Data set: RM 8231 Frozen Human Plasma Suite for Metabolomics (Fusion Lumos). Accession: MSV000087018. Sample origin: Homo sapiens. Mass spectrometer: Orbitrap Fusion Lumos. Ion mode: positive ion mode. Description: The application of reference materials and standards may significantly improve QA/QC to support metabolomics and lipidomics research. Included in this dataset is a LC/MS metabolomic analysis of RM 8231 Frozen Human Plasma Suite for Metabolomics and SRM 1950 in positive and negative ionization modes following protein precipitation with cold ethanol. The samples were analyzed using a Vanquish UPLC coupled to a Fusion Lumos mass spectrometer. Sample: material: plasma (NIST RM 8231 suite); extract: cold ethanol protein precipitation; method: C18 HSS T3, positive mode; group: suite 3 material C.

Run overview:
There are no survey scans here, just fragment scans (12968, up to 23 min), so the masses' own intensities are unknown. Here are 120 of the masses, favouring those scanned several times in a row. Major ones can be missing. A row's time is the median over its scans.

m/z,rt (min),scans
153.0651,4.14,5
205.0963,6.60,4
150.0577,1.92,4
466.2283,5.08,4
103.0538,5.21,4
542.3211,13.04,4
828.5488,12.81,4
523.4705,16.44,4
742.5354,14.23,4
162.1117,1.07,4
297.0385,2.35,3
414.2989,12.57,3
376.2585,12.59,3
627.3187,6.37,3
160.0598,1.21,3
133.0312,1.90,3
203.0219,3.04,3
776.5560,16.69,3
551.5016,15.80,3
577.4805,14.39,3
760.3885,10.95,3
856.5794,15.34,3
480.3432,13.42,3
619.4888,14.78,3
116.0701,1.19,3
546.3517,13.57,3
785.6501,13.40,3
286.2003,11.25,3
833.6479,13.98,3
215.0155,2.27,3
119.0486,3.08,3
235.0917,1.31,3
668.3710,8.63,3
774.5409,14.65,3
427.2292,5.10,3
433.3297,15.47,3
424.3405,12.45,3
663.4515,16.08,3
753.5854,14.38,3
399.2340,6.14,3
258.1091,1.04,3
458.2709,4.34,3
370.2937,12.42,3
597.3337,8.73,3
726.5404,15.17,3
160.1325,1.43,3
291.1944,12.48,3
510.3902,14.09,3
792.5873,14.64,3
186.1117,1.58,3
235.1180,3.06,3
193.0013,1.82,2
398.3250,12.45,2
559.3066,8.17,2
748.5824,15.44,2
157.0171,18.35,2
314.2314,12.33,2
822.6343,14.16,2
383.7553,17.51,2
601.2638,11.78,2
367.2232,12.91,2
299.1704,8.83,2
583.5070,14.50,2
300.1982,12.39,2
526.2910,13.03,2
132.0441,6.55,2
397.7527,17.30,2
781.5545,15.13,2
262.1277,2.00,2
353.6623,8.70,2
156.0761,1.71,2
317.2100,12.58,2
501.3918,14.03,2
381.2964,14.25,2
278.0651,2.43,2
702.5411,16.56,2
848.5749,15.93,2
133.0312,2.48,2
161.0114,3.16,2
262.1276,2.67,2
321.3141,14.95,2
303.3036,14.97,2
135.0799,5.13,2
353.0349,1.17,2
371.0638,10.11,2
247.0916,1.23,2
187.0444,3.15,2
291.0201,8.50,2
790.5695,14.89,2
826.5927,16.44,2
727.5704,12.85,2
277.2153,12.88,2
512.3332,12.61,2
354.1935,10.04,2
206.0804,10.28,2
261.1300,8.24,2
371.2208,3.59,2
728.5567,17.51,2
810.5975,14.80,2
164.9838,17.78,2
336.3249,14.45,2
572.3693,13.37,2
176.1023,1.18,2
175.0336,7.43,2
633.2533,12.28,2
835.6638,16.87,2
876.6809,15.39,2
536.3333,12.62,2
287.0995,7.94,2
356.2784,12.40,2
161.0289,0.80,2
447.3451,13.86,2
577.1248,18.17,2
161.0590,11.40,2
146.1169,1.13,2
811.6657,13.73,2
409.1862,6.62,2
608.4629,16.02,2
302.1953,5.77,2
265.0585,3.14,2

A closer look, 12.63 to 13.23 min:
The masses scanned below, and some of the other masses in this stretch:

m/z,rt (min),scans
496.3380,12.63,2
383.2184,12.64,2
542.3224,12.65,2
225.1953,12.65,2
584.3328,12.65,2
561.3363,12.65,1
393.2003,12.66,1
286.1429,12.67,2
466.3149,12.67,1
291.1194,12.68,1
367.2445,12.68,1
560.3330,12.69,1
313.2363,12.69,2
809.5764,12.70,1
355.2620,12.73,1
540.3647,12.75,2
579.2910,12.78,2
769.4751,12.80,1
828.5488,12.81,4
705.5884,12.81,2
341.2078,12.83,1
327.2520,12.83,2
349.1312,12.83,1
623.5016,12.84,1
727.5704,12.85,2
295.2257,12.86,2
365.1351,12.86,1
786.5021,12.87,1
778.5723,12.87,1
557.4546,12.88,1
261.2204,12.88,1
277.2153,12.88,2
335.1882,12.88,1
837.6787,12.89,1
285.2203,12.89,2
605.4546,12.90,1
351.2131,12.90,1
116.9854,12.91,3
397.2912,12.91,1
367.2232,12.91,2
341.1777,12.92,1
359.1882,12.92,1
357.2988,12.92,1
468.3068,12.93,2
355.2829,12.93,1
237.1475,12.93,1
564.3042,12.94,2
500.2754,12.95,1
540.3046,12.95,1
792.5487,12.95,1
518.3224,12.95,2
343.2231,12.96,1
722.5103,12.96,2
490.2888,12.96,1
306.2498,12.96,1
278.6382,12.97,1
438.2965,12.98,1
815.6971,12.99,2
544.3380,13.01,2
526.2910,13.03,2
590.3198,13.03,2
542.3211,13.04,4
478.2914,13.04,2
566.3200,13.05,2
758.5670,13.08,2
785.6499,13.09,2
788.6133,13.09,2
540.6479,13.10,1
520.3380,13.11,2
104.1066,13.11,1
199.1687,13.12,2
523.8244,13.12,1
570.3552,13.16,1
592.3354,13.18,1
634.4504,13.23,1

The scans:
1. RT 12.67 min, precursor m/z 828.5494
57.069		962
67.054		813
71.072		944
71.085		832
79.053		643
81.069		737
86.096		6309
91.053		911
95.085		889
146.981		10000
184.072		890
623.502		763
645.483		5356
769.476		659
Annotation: Likely formula C46H80NO8P ([M+Na]+, ion C46H80NNaO8P+). Estimated probability 0.82. Likely class: Glycerophospholipids.
Peak assignments:
  645.483 C43H65O4+
  146.981 C2H5NaO4P+
  95.085 C7H11+
  91.053 C7H7+
  86.096 C5H12N+
  81.069 C6H9+
  79.053 C6H7+
  71.085 C5H11+
  67.054 C5H7+
  57.069 C4H9+

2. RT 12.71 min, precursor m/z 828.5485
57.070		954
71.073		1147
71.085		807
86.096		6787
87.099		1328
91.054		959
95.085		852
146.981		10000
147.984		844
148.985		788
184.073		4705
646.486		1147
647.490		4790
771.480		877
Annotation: Likely formula C46H80NO8P ([M+Na]+, ion C46H80NNaO8P+). Estimated probability 0.82.
Peak assignments:
  146.981 C2H5NaO4P+
  95.085 C7H11+
  91.054 C7H7+
  86.096 C5H12N+
  71.085 C5H11+
  57.070 C4H9+

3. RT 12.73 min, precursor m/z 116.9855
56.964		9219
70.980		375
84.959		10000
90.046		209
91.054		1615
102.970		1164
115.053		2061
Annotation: Likely inorganic or metal-containing ion. Estimated probability 0.80.

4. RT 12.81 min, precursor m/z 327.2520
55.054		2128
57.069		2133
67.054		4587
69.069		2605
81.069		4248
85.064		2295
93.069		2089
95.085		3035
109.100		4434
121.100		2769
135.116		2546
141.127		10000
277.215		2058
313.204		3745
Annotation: Ion formula C19H35O4+; adduct and structure open. Estimated probability 1.00.
Peak assignments:
  141.127 C9H17O+
  135.116 C10H15+
  121.100 C9H13+
  109.100 C8H13+
  95.085 C7H11+
  93.069 C7H9+
  85.064 C5H9O+
  81.069 C6H9+
  69.069 C5H9+
  67.054 C5H7+
  57.069 C4H9+
  55.054 C4H7+

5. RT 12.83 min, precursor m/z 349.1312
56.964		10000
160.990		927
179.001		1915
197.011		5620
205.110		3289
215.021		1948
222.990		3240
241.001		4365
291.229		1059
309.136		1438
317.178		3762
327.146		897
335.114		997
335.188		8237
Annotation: No annotation.

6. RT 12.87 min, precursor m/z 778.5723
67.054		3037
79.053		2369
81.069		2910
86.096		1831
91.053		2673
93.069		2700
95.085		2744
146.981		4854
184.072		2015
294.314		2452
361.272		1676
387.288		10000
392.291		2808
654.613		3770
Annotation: Ion formula C45H81NO7P+; adduct and structure open. Estimated probability 1.00.
Peak assignments:
  654.613 C44H80NO2+
  392.291 C27H38NO+
  294.314 C20H40N+
  184.072 C5H15NO4P+
  95.085 C7H11+
  93.069 C7H9+
  91.053 C7H7+
  86.096 C5H12N+
  81.069 C6H9+
  79.053 C6H7+
  67.054 C5H7+

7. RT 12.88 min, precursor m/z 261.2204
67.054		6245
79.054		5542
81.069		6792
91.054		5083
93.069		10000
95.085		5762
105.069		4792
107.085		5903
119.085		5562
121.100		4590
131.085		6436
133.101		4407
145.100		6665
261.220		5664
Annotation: Ion formula C18H29O+; adduct and structure open. Estimated probability 1.00.
Peak assignments:
  261.220 C18H29O+ (precursor)
  145.100 C11H13+
  133.101 C10H13+
  131.085 C10H11+
  121.100 C9H13+
  119.085 C9H11+
  107.085 C8H11+
  105.069 C8H9+
  95.085 C7H11+
  93.069 C7H9+
  91.054 C7H7+
  81.069 C6H9+
  79.054 C6H7+
  67.054 C5H7+

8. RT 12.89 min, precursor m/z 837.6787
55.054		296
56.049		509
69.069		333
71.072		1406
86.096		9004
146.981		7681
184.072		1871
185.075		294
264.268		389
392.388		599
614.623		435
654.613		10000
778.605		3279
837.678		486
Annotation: Likely the lipid SM 42:1;O2 (C47H95N2O6P, [M+Na]+). Estimated probability 0.82.
Peak assignments:
  837.678 C47H95N2NaO6P+ (precursor)
  778.605 C44H86NNaO6P+ loss of C3H9N
  146.981 C2H5NaO4P+
  86.096 C5H12N+
  56.049 C3H6N+

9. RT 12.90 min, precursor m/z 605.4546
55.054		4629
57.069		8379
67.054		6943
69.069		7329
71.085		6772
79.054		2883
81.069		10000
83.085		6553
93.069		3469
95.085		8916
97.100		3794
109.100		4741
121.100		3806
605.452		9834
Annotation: Level 4: C40H60O4 | [M+H]+.
Peak assignments:
  605.452 C40H61O4+ (precursor)
  121.100 C9H13+
  109.100 C8H13+
  97.100 C7H13+
  95.085 C7H11+
  93.069 C7H9+
  83.085 C6H11+
  81.069 C6H9+
  79.054 C6H7+
  71.085 C5H11+
  69.069 C5H9+
  67.054 C5H7+
  57.069 C4H9+
  55.054 C4H7+

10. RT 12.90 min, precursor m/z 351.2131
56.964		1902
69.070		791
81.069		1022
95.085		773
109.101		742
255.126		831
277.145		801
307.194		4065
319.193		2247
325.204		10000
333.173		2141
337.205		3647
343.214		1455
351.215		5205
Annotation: Fragments with one fitting formula: 95.085 C7H11+, 81.069 C6H9+, 69.070 C5H9+.

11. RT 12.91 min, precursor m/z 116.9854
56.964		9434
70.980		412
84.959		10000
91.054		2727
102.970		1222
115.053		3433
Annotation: Likely inorganic or metal-containing ion. Estimated probability 0.80.

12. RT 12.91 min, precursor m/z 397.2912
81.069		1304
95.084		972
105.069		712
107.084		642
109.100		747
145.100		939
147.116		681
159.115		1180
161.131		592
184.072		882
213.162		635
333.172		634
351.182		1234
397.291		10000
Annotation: Fragments with one fitting formula: 161.131 C12H17+, 159.115 C12H15+, 147.116 C11H15+, 145.100 C11H13+, 109.100 C8H13+, 105.069 C8H9+, 95.084 C7H11+, 81.069 C6H9+.

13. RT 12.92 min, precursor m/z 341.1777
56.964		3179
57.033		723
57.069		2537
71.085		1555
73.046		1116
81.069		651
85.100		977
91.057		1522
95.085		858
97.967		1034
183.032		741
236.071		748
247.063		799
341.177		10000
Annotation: Fragments with one fitting formula: 95.085 C7H11+, 85.100 C6H13+, 81.069 C6H9+, 71.085 C5H11+, 57.069 C4H9+, 57.033 C3H5O+.

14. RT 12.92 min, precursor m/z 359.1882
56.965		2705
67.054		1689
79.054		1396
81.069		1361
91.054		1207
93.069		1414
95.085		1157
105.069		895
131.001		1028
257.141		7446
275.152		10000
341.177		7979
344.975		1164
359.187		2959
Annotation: Neutral losses: H2O to 341.177. Fragments with one fitting formula: 105.069 C8H9+, 95.085 C7H11+, 93.069 C7H9+, 91.054 C7H7+, 81.069 C6H9+, 79.054 C6H7+, 67.054 C5H7+. Formula candidates: C19H27N4OS+ 0.46.

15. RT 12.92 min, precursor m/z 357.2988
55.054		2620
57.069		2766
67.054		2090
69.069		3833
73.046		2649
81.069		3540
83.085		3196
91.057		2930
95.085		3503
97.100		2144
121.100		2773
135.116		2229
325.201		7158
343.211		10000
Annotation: Ion formula C21H41O4+; adduct and structure open. Estimated probability 0.98.
Peak assignments:
  135.116 C10H15+
  121.100 C9H13+
  97.100 C7H13+
  95.085 C7H11+
  83.085 C6H11+
  81.069 C6H9+
  69.069 C5H9+
  67.054 C5H7+
  57.069 C4H9+
  55.054 C4H7+

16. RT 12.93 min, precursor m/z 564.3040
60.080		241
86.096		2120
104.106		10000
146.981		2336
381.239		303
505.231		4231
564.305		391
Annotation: A weak lead: LPC 20:5, C28H48NO7P, [M+Na]+. Estimated probability 0.51.
Peak assignments:
  564.305 C28H48NNaO7P+ (precursor)
  146.981 C2H5NaO4P+
  104.106 C5H14NO+
  86.096 C5H12N+

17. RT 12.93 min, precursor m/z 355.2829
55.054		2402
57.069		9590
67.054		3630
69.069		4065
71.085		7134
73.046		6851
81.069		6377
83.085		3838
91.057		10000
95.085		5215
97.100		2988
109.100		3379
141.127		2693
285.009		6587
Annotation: Likely formula C21H38O4 ([M+H]+, ion C21H39O4+). Estimated probability 0.94.
Peak assignments:
  141.127 C9H17O+
  109.100 C8H13+
  97.100 C7H13+
  95.085 C7H11+
  83.085 C6H11+
  81.069 C6H9+
  71.085 C5H11+
  69.069 C5H9+
  67.054 C5H7+
  57.069 C4H9+
  55.054 C4H7+

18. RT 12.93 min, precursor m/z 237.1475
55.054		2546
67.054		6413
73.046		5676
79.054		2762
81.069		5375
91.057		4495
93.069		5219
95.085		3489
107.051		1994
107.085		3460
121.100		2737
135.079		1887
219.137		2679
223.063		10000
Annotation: Likely formula C14H20O3 ([M+H]+, ion C14H21O3+). Estimated probability 0.76.
Ranked candidates for C14H20O3 [M+H]+:
  0.10 3-[(E)-dec-1-enyl]furan-2,5-dione, CCCCCCCCC=CC1=CC(=O)OC1=O
  0.90 something else
Peak assignments:
  219.137 C14H19O2+ loss of H2O
  135.079 C9H11O+
  121.100 C9H13+
  107.085 C8H11+
  95.085 C7H11+
  93.069 C7H9+
  81.069 C6H9+
  79.054 C6H7+
  67.054 C5H7+
  55.054 C4H7+

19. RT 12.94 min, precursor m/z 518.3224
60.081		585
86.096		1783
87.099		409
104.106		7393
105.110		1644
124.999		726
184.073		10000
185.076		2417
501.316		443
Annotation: lysophosphatidylcholine; LPC 18:3; C26H48NO7P; [M+H]+.
Peak assignments:
  184.073 C5H15NO4P+
  124.999 C2H6O4P+
  104.106 C5H14NO+
  86.096 C5H12N+
  60.081 C3H10N+

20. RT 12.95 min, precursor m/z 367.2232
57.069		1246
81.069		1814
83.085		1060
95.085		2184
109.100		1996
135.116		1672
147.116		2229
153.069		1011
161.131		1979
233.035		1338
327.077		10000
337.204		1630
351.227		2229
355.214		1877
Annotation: Ion formula probably C22H32NaO3+. This scan alone may not settle the call.

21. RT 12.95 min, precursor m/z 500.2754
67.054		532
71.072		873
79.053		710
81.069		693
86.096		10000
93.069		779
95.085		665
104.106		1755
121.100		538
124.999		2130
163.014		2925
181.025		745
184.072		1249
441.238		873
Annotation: A weak lead: LPE 20:5, C25H42NO7P, [M+H]+. Estimated probability 0.51.
Peak assignments:
  441.238 C23H38O6P+ loss of C2H5NO
  184.072 C5H15NO4P+
  181.025 C5H10O5P+
  163.014 C5H8O4P+
  124.999 C2H6O4P+
  121.100 C9H13+
  104.106 C5H14NO+
  95.085 C7H11+
  93.069 C7H9+
  86.096 C5H12N+
  81.069 C6H9+
  79.053 C6H7+
  67.054 C5H7+

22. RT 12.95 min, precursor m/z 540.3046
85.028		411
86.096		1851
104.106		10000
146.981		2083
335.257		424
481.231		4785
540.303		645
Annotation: Elutes with scan 19, and together they fit one molecule, C26H48NO7P, as [M+H]+ there and [M+Na]+ here. That would make the ion C26H48NNaO7P+.
Peak assignments:
  540.303 C26H48NNaO7P+ (precursor)
  481.231 C23H39NaO7P+ loss of C3H9N
  335.257 C21H35O3+
  146.981 C2H5NaO4P+
  104.106 C5H14NO+
  86.096 C5H12N+
  85.028 C4H5O2+

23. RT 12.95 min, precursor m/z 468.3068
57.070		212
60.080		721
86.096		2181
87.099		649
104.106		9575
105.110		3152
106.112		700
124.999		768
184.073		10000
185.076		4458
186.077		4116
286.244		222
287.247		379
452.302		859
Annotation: LPC 14:0, C22H46NO7P, [M+H]+; lysophosphatidylcholine by its class-specific fragments.
Peak assignments:
  184.073 C5H15NO4P+
  124.999 C2H6O4P+
  104.106 C5H14NO+
  86.096 C5H12N+
  60.080 C3H10N+

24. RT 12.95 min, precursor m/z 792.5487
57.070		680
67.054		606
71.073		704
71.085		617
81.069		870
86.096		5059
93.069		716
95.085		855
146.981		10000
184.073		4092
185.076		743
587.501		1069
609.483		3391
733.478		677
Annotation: Ion formula probably C43H80NNaO8P+. Estimated probability 0.58.
Peak assignments:
  609.483 C40H65O4+
  146.981 C2H5NaO4P+
  95.085 C7H11+
  93.069 C7H9+
  86.096 C5H12N+
  81.069 C6H9+
  71.085 C5H11+
  67.054 C5H7+
  57.070 C4H9+

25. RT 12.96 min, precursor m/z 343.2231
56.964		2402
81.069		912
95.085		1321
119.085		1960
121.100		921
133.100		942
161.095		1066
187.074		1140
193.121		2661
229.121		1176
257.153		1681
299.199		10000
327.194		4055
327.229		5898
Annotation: Ion formula probably C20H32NaO3+. This scan alone may not settle the call.

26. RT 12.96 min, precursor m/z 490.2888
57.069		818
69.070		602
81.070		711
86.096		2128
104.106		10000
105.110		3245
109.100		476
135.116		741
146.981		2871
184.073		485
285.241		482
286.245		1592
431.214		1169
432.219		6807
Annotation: Elutes with scan 23, and the two masses fit one molecule, C22H46NO7P, as [M+H]+ there and [M+Na]+ here. A weak lead: LPC 14:0, C22H46NO7P, [M+Na]+. Estimated probability 0.65.
Peak assignments:
  431.214 C19H37NaO7P+ loss of C3H9N
  285.241 C17H33O3+
  146.981 C2H5NaO4P+
  135.116 C10H15+
  109.100 C8H13+
  104.106 C5H14NO+
  86.096 C5H12N+
  81.070 C6H9+
  69.070 C5H9+
  57.069 C4H9+

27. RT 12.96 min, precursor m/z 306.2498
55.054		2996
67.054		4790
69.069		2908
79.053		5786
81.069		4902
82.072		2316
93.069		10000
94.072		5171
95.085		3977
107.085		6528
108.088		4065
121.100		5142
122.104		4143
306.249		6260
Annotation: Fragments with one fitting formula: 95.085 C7H11+, 93.069 C7H9+, 81.069 C6H9+, 79.053 C6H7+, 69.069 C5H9+, 67.054 C5H7+, 55.054 C4H7+.

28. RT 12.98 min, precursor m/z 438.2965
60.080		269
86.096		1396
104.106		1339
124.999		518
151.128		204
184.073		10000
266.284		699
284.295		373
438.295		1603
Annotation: Likely formula C21H44NO6P ([M+H]+, ion C21H45NO6P+). Estimated probability 0.95.
Peak assignments:
  438.295 C21H45NO6P+ (precursor)
  184.073 C5H15NO4P+
  124.999 C2H6O4P+
  104.106 C5H14NO+
  86.096 C5H12N+

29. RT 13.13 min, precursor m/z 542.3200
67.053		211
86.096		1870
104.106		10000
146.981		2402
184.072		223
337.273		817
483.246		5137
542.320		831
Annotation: Likely formula C26H50NO7P ([M+Na]+, ion C26H50NNaO7P+). Estimated probability 0.99.
Peak assignments:
  542.320 C26H50NNaO7P+ (precursor)
  483.246 C23H41NaO7P+ loss of C3H9N
  146.981 C2H5NaO4P+
  104.106 C5H14NO+
  86.096 C5H12N+

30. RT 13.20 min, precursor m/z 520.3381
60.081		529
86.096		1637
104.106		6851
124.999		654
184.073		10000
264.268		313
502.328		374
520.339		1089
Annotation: Elutes with scan 29, and the two masses fit one molecule, C26H50NO7P, as [M+Na]+ there and [M+H]+ here. lysophosphatidylcholine; LPC 18:2; C26H50NO7P; [M+H]+. The chain is known only by its carbons and double bonds.
Peak assignments:
  520.339 C26H51NO7P+ (precursor)
  184.073 C5H15NO4P+
  124.999 C2H6O4P+
  104.106 C5H14NO+
  86.096 C5H12N+
  60.081 C3H10N+

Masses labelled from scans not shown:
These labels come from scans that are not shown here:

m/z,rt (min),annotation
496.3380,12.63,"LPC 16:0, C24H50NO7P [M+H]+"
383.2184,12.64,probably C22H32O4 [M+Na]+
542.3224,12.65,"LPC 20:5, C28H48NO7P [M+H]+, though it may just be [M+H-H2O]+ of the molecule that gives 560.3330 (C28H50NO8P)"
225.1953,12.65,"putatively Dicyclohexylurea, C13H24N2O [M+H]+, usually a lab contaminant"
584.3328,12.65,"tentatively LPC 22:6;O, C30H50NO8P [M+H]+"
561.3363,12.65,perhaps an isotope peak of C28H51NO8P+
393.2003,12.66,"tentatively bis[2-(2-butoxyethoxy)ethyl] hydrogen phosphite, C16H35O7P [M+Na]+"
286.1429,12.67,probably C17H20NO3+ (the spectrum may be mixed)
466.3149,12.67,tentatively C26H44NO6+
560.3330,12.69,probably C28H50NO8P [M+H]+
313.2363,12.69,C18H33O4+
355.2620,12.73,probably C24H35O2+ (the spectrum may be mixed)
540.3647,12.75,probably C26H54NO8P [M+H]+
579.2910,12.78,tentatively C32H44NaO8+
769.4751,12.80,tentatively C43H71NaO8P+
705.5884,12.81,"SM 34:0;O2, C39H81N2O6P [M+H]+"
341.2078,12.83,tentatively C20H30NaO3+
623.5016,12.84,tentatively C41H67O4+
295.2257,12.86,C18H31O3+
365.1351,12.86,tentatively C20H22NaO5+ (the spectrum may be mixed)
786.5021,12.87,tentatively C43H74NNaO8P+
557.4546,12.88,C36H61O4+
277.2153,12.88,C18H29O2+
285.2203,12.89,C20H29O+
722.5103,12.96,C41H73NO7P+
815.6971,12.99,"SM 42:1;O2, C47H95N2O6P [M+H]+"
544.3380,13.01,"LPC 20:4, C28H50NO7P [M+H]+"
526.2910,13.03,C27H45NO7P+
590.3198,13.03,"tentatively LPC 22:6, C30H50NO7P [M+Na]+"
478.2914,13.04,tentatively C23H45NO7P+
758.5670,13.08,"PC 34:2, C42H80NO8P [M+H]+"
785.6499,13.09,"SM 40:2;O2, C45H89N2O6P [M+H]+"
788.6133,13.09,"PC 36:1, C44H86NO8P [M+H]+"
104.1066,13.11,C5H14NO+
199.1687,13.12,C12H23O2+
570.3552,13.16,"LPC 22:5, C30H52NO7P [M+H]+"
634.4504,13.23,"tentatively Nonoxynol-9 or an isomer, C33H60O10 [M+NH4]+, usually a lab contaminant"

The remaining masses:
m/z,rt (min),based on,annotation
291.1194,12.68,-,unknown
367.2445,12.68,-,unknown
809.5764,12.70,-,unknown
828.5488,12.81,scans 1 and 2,probably C46H80NO8P [M+Na]+
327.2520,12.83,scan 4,C19H35O4+
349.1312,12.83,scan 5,unknown
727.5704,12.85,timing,probably [M+Na]+ of the molecule that gives 705.5884 (SM 34:0;O2)
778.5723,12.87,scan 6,C45H81NO7P+
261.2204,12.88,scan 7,C18H29O+
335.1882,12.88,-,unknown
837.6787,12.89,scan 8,"likely SM 42:1;O2, C47H95N2O6P [M+Na]+"
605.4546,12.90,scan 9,probably C40H60O4 [M+H]+
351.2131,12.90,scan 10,unknown
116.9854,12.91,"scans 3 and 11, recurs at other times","probably an inorganic or metal-containing ion (perhaps background, or a peak's tail)"
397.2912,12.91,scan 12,unknown
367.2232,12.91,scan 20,tentatively C22H32NaO3+
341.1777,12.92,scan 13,unknown
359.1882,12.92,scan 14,unknown
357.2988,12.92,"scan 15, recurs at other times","C21H41O4+ (perhaps background, or a peak's tail)"
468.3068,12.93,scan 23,"LPC 14:0, C22H46NO7P [M+H]+"
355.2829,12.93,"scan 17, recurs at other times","probably C21H38O4 [M+H]+ (perhaps background, or a peak's tail)"
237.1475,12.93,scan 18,probably C14H20O3 [M+H]+
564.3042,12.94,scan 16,"tentatively LPC 20:5, C28H48NO7P [M+Na]+"
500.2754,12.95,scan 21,"tentatively LPE 20:5, C25H42NO7P [M+H]+"
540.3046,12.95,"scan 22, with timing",probably [M+Na]+ of the molecule that gives 518.3224 (LPC 18:3)
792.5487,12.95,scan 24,tentatively C43H80NNaO8P+
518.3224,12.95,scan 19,"LPC 18:3, C26H48NO7P [M+H]+"
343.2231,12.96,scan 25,tentatively C20H32NaO3+
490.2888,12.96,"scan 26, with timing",probably [M+Na]+ of the molecule that gives 468.3068 (LPC 14:0)
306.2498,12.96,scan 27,unknown
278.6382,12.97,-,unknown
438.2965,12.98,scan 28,probably C21H44NO6P [M+H]+
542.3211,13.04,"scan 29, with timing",probably [M+Na]+ of the molecule that gives 520.3380 (LPC 18:2)
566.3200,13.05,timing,probably [M+Na]+ of the molecule that gives 544.3380 (LPC 20:4)
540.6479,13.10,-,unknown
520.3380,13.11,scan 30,"LPC 18:2, C26H50NO7P [M+H]+"
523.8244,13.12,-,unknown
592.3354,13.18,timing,probably [M+Na]+ of the molecule that gives 570.3552 (LPC 22:5)

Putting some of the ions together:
- At 12.81 min, 2 masses probably come from one molecule, SM 34:0;O2 (C39H81N2O6P): 705.5884 [M+H]+ and 727.5704 [M+Na]+.
- At 12.93 min, 2 masses probably come from one molecule, LPC 14:0 (C22H46NO7P): 468.3068 [M+H]+ and 490.2888 [M+Na]+.
- At 12.95 min, 2 masses probably come from one molecule, LPC 18:3 (C26H48NO7P): 518.3224 [M+H]+ and 540.3046 [M+Na]+.
- At 13.01 min, 2 masses probably come from one molecule, LPC 20:4 (C28H50NO7P): 544.3380 [M+H]+ and 566.3200 [M+Na]+.
- At 13.11 min, 2 masses probably come from one molecule, LPC 18:2 (C26H50NO7P): 520.3380 [M+H]+ and 542.3211 [M+Na]+.
- At 13.16 min, 2 masses probably come from one molecule, LPC 22:5 (C30H52NO7P): 570.3552 [M+H]+ and 592.3354 [M+Na]+.